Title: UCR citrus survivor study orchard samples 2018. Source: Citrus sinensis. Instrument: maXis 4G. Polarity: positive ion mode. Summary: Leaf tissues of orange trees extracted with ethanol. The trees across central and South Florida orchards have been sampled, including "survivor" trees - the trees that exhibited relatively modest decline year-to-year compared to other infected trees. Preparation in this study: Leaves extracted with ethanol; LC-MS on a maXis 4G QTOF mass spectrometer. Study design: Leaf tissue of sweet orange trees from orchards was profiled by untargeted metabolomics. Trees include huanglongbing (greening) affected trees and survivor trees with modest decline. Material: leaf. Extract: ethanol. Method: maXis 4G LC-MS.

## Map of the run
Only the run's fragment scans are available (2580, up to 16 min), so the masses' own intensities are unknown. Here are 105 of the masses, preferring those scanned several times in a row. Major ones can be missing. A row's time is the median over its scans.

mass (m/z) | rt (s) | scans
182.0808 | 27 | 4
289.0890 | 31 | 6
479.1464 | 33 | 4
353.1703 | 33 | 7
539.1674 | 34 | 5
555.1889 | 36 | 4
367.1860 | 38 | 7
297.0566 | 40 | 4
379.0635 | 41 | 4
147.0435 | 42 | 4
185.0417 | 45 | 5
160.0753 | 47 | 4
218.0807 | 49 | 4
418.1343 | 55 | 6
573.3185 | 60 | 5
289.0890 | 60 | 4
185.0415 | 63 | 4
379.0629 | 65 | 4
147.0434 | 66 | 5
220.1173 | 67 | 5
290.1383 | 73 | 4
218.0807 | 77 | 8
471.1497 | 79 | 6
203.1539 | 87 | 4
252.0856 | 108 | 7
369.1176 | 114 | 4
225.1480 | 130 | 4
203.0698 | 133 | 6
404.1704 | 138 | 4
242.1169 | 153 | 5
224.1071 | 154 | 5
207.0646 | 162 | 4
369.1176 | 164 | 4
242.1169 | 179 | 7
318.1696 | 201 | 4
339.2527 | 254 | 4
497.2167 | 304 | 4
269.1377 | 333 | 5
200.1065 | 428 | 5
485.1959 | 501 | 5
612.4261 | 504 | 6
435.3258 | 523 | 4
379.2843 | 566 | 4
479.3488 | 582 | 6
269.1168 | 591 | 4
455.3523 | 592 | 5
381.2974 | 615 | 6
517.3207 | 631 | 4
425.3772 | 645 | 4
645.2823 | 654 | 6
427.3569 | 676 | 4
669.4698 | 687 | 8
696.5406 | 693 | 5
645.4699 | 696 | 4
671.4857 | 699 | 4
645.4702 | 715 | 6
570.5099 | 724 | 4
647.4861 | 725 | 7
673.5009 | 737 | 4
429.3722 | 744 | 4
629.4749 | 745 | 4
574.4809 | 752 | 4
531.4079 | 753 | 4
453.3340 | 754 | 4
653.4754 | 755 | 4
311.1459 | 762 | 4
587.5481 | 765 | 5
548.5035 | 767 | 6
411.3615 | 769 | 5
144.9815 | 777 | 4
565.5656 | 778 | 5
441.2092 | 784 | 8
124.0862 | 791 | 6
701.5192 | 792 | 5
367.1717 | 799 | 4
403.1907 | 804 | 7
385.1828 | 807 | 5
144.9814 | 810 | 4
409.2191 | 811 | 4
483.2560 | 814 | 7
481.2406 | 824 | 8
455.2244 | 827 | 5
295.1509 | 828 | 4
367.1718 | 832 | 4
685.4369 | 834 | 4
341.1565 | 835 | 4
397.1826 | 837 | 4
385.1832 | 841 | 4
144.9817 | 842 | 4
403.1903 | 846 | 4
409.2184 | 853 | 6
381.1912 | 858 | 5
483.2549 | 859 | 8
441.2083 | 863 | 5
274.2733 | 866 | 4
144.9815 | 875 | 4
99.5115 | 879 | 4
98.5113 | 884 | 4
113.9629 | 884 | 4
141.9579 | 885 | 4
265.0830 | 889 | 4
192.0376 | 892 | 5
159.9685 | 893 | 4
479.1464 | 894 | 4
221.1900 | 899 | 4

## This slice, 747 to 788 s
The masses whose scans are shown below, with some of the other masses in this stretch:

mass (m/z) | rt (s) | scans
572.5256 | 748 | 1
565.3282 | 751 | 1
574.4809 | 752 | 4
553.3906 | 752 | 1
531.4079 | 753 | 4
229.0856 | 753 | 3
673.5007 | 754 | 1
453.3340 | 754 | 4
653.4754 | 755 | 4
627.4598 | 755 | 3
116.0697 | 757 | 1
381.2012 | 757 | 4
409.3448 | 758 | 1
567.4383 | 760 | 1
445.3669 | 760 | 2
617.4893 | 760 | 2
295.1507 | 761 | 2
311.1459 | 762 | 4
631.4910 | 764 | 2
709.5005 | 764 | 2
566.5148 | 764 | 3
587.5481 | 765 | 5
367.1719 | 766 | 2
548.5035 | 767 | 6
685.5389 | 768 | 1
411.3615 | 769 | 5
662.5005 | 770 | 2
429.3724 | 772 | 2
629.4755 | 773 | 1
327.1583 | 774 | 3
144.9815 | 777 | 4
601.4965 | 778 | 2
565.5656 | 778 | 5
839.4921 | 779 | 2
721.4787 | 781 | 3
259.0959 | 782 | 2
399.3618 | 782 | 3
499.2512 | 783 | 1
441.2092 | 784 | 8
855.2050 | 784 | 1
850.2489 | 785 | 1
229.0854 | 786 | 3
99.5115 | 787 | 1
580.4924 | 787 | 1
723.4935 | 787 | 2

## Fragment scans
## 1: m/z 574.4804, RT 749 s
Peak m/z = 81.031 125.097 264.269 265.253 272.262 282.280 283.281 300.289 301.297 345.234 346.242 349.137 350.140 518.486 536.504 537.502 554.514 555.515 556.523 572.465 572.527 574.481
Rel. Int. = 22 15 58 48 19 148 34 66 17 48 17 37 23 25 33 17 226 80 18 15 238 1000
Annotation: Ion formula probably C36H64NO4+. This scan alone may not settle the call.

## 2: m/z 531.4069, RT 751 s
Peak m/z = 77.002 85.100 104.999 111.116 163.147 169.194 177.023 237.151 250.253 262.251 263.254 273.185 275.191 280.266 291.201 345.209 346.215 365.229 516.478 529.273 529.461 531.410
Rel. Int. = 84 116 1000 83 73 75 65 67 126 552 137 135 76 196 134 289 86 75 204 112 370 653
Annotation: Low-mass fragments fit 169.194 C12H25+, 163.147 C12H19+, 111.116 C8H15+. Formula: undetermined. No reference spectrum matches.

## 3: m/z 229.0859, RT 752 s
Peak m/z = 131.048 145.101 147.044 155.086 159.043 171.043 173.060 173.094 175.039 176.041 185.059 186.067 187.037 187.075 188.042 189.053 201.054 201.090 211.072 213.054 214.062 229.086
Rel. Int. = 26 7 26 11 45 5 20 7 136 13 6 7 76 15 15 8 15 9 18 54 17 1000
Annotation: The ion is C14H13O3+.
Assigned peaks:
  131.048: C9H7O+ loss of C5H6O2
  145.101: C11H13+ loss of C3O3
  147.044: C9H7O2+ loss of C5H6O
  159.043: C10H7O2+ loss of C4H6O
  173.094: C12H13O+ loss of C2O2
  175.039: C10H7O3+ loss of C4H6
  185.059: C12H9O2+ loss of C2H4O
  187.037: C11H7O3+ loss of C3H6
  189.053: C11H9O3+ loss of C3H4
  201.054: C12H9O3+ loss of C2H4
  201.090: C13H13O2+ loss of CO
  213.054: C13H9O3+ loss of CH4
  214.062: C13H10O3+•
  229.086: C14H13O3+ precursor

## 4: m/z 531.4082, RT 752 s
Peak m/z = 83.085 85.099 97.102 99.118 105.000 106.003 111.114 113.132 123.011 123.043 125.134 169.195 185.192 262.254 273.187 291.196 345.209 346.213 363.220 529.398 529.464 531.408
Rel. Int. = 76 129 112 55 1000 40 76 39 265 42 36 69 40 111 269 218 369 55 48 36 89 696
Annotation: [M+H]+ of C30H58O5S; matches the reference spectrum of CCCCCCCCCCCCOC(=O)CCSCCC(=O)OCCCCCCC(O)CCCCC. Chain isomers are possible. Compound class: Carboxylic acids and derivatives.
Assigned peaks:
  83.085: C6H11+
  105.000: C3H5O2S+
  113.132: C8H17+
  123.011: C3H7O3S+
  273.187: C15H29O2S+
  291.196: C15H31O3S+
  345.209: C18H33O4S+
  363.220: C18H35O5S+
  531.408: C30H59O5S+ precursor

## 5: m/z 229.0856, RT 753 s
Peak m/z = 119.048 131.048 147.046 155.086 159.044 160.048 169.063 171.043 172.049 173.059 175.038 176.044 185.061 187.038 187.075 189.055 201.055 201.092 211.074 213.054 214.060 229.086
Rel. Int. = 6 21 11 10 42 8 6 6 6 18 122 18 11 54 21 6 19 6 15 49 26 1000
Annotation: The ion is C14H13O3+. Likely class: Coumarins and derivatives.
Assigned peaks:
  119.048: C8H7O+
  131.048: C9H7O+ loss of C5H6O2
  155.086: C12H11+ loss of C2H2O3
  159.044: C10H7O2+ loss of C4H6O
  169.063: C12H9O+ loss of C2H4O2
  171.043: C11H7O2+ loss of C3H6O
  173.059: C11H9O2+ loss of C3H4O
  175.038: C10H7O3+ loss of C4H6
  187.038: C11H7O3+ loss of C3H6
  187.075: C12H11O2+ loss of C2H2O
  211.074: C14H11O2+ loss of H2O
  213.054: C13H9O3+ loss of CH4
  214.060: C13H10O3+•
  229.086: C14H13O3+ precursor

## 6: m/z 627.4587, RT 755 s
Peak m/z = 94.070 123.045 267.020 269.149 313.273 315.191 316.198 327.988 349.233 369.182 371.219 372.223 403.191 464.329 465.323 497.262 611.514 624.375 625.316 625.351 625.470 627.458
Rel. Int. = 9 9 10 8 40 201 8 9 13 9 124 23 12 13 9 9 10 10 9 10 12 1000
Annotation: Ion formula probably C37H64NaO6+.
Assigned peaks:
  269.149: C16H22NaO2+
  313.273: C19H37O3+
  315.191: C18H28NaO3+
  349.233: C19H34NaO4+
  371.219: C21H32NaO4+
  627.458: C37H64NaO6+ precursor

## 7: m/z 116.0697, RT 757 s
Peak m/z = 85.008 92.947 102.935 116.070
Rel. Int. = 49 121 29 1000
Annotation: The ion is C5H10NO2+. This scan alone may not settle the call.

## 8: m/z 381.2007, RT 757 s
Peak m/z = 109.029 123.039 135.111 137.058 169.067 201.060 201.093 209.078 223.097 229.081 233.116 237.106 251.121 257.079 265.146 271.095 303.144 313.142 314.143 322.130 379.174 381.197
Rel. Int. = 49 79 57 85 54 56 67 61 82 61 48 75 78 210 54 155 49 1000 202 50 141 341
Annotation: Ion formula probably C22H30NaO4+. This scan alone may not settle the call.

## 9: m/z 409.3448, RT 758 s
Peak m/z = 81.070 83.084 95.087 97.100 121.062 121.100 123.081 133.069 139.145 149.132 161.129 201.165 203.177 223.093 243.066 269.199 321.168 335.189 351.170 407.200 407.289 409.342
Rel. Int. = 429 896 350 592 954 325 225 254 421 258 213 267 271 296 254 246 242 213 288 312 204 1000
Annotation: Ion formula probably C29H45O+. This scan alone may not settle the call. Some main peaks are unassigned, so the spectrum may be mixed.

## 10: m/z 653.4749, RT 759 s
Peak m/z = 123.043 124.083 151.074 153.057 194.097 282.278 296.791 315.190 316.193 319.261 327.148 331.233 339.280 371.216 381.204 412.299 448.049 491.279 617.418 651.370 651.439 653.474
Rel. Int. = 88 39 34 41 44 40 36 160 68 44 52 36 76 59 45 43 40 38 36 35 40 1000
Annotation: Ion formula probably C39H66NaO6+. Another ion of the same compound would help confirm this.

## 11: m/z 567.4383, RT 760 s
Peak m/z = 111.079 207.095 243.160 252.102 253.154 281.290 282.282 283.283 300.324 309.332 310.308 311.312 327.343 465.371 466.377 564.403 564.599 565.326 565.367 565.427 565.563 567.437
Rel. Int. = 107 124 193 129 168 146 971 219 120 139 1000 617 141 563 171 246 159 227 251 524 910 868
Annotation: Ion formula probably C35H60NaO4+. This scan alone may not settle the call. Some main peaks are unassigned, so the spectrum may be mixed.

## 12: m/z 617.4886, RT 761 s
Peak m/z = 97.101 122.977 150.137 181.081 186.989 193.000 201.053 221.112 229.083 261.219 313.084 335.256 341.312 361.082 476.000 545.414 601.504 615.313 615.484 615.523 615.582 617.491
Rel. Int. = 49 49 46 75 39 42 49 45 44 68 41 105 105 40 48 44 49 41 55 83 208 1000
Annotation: Low-mass fragments fit 97.101 C7H13+. Formula: undetermined. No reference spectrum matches.

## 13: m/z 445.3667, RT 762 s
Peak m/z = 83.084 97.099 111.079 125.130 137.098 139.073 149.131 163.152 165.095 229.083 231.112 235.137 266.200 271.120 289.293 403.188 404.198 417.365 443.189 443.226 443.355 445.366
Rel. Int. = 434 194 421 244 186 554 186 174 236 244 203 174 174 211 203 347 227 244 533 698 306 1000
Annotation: Ion formula probably C29H49O3+. Some main peaks are unassigned, so the spectrum may be mixed.

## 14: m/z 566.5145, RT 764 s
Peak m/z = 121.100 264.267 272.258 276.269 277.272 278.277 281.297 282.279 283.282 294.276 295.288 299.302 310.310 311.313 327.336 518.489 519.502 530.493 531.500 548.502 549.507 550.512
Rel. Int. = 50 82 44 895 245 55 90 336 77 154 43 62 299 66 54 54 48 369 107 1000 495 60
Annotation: Ion C35H68NO4+, likely [M+H]+ of C35H67NO4; structure open.
Assigned peaks:
  121.100: C9H13+
  264.267: C18H34N+
  272.258: C16H34NO2+
  282.279: C18H36NO+
  294.276: C19H36NO+
  310.310: C20H40NO+
  518.489: C34H64NO2+ loss of CH4O2
  531.500: C35H65NO2+•
  548.502: C35H66NO3+ loss of H2O

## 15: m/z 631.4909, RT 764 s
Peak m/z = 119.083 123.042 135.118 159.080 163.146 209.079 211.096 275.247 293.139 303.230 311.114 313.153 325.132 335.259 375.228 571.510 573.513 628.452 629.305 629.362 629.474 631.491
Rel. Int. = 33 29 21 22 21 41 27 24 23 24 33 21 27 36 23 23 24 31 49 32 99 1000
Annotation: Ion formula probably C39H67O6+. This scan alone may not settle the call.

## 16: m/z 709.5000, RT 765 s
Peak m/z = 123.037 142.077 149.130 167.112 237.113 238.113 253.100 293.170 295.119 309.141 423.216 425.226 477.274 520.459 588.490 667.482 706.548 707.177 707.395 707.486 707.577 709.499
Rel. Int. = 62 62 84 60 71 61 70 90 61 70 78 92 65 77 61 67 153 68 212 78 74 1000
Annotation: Ion formula probably C42H70NaO7+. Another ion of the same compound would help confirm this.

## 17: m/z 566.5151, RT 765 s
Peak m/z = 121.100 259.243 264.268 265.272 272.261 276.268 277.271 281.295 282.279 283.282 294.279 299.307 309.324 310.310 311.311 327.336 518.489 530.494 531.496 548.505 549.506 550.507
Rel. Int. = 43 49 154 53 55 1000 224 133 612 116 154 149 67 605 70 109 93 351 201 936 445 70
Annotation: Ion C35H68NO4+, likely [M+H]+ of C35H67NO4; structure open.
Assigned peaks:
  121.100: C9H13+
  264.268: C18H34N+
  276.268: C19H34N+
  282.279: C18H36NO+
  294.279: C19H36NO+
  310.310: C20H40NO+
  518.489: C34H64NO2+ loss of CH4O2
  531.496: C35H65NO2+•

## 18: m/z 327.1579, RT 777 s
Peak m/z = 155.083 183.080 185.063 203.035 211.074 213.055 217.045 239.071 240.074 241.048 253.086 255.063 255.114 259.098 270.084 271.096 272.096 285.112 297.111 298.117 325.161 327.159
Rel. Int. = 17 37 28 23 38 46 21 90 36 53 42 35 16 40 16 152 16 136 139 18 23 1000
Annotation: Ion C20H23O4+, likely [M+H]+ of C20H22O4; structure open.
Assigned peaks:
  183.080: C13H11O+
  211.074: C14H11O2+
  241.048: C14H9O4+ loss of C6H14
  255.063: C15H11O4+ loss of C5H12
  255.114: C20H15+
  271.096: C16H15O4+ loss of C4H8
  285.112: C17H17O4+ loss of C3H6
  297.111: C18H17O4+ loss of C2H6
  327.159: C20H23O4+ precursor
Candidates for C20H22O4 [M+H]+, with the chance of each:
  Dentatin, C=CC(C)(C)c1c2c(c(OC)c3ccc(=O)oc13)C=CC(C)(C)O2, p=29%
  C=CC(C)(C)c1c(OC)c2c(c3ccc(=O)oc13)OC(C)(C)C=C2, p=17%
  something else, p=54%

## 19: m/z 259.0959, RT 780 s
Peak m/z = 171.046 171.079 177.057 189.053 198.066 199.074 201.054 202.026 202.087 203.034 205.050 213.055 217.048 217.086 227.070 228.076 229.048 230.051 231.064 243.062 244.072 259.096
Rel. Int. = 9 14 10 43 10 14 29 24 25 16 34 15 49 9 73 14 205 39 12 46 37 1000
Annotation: The ion is C15H15O4+. Likely class: Coumarins and derivatives.
Assigned peaks:
  171.079: C12H11O+ loss of C3H4O3
  189.053: C11H9O3+ loss of C4H6O
  199.074: C13H11O2+ loss of C2H4O2
  201.054: C12H9O3+ loss of C3H6O
  202.026: C11H6O4+•
  217.048: C12H9O4+ loss of C3H6
  217.086: C13H13O3+ loss of C2H2O
  227.070: C14H11O3+ loss of CH4O
  229.048: C13H9O4+ loss of C2H6
  231.064: C13H11O4+ loss of C2H4
  244.072: C14H12O4+•
  259.096: C15H15O4+ precursor

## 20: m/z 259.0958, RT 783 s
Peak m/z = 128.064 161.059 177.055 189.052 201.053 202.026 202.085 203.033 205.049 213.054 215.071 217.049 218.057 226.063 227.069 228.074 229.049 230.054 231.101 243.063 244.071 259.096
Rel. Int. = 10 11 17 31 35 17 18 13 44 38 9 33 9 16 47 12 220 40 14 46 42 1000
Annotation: Ion C15H15O4+, likely [M+H]+ of C15H14O4; structure open.
Assigned peaks:
  161.059: C10H9O2+ loss of C5H6O2
  201.053: C12H9O3+ loss of C3H6O
  203.033: C11H7O4+ loss of C4H8
  205.049: C11H9O4+ loss of C4H6
  213.054: C13H9O3+ loss of C2H6O
  217.049: C12H9O4+ loss of C3H6
  227.069: C14H11O3+ loss of CH4O
  229.049: C13H9O4+ loss of C2H6
  231.101: C14H15O3+ loss of CO
  243.063: C14H11O4+ loss of CH4
  244.071: C14H12O4+•
  259.096: C15H15O4+ precursor
Candidates for C15H14O4 [M+H]+, with the chance of each:
  Xanthoxyletin, COc1c2c(cc3oc(=O)ccc13)OC(C)(C)C=C2, p=24%
  5-Methoxyseselin, COc1cc2c(c3oc(=O)ccc13)C=CC(C)(C)O2, p=7%
  something else, p=69%

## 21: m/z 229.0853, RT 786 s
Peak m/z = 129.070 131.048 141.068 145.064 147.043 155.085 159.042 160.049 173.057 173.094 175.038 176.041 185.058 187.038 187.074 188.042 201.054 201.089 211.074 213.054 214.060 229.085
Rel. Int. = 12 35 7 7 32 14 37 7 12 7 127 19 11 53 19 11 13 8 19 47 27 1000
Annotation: The ion is C14H13O3+. Likely class: Coumarins and derivatives.
Assigned peaks:
  129.070: C10H9+
  131.048: C9H7O+ loss of C5H6O2
  145.064: C10H9O+ loss of C4H4O2
  147.043: C9H7O2+ loss of C5H6O
  155.085: C12H11+ loss of C2H2O3
  175.038: C10H7O3+ loss of C4H6
  187.038: C11H7O3+ loss of C3H6
  187.074: C12H11O2+ loss of C2H2O
  201.054: C12H9O3+ loss of C2H4
  211.074: C14H11O2+ loss of H2O
  213.054: C13H9O3+ loss of CH4
  229.085: C14H13O3+ precursor

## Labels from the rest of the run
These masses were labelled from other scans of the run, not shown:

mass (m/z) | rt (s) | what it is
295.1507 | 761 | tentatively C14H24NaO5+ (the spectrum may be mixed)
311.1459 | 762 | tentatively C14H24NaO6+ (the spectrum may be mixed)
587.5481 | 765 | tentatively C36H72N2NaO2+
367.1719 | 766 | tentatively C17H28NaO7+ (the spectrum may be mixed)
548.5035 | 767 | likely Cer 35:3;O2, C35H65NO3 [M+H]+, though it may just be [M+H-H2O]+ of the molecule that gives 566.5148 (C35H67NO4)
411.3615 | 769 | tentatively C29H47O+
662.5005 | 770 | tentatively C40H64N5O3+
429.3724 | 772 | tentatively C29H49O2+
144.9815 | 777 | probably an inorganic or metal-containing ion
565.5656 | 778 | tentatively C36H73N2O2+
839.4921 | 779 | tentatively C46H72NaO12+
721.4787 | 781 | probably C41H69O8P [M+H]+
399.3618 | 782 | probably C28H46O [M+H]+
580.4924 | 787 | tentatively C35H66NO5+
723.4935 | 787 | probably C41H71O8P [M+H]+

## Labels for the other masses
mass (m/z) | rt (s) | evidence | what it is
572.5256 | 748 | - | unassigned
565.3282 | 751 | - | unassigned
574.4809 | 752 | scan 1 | tentatively C36H64NO4+
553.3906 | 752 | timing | probably [M+Na]+ of the molecule that gives 531.4079 (putatively CCCCCCCCCCCCOC(=O)CCSCCC(=O)OCCCCCCC(O)CCCCC or an isomer), usually a lab contaminant
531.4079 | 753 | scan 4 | putatively CCCCCCCCCCCCOC(=O)CCSCCC(=O)OCCCCCCC(O)CCCCC or an isomer, C30H58O5S [M+H]+, usually a lab contaminant
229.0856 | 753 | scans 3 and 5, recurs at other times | C14H13O3+ (perhaps background, or a peak's tail)
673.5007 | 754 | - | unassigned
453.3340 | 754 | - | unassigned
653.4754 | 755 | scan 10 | tentatively C39H66NaO6+
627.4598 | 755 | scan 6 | tentatively C37H64NaO6+
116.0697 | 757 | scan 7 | probably C5H10NO2+
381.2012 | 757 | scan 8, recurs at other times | tentatively C22H30NaO4+ (perhaps background, or a peak's tail)
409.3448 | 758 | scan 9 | tentatively C29H45O+ (the spectrum may be mixed)
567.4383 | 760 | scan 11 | tentatively C35H60NaO4+ (the spectrum may be mixed)
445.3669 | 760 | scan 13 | tentatively C29H49O3+ (the spectrum may be mixed)
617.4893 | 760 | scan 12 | unassigned
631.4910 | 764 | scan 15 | tentatively C39H67O6+
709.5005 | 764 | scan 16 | tentatively C42H70NaO7+
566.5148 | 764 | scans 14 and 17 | probably C35H67NO4 [M+H]+
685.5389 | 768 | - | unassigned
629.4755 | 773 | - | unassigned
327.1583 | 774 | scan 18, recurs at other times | probably C20H22O4 [M+H]+ (perhaps background, or a peak's tail)
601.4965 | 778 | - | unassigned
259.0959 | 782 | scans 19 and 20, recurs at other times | probably C15H14O4 [M+H]+ (perhaps background, or a peak's tail)
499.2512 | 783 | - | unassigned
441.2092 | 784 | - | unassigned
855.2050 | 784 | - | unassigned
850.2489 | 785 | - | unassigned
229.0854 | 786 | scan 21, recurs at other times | C14H13O3+ (perhaps background, or a peak's tail)
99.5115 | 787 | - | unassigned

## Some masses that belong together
- At 753 s, 2 masses probably come from one molecule, putatively CCCCCCCCCCCCOC(=O)CCSCCC(=O)OCCCCCCC(O)CCCCC or an isomer (C30H58O5S), usually a lab contaminant: 531.4079 [M+H]+ and 553.3906 [M+Na]+.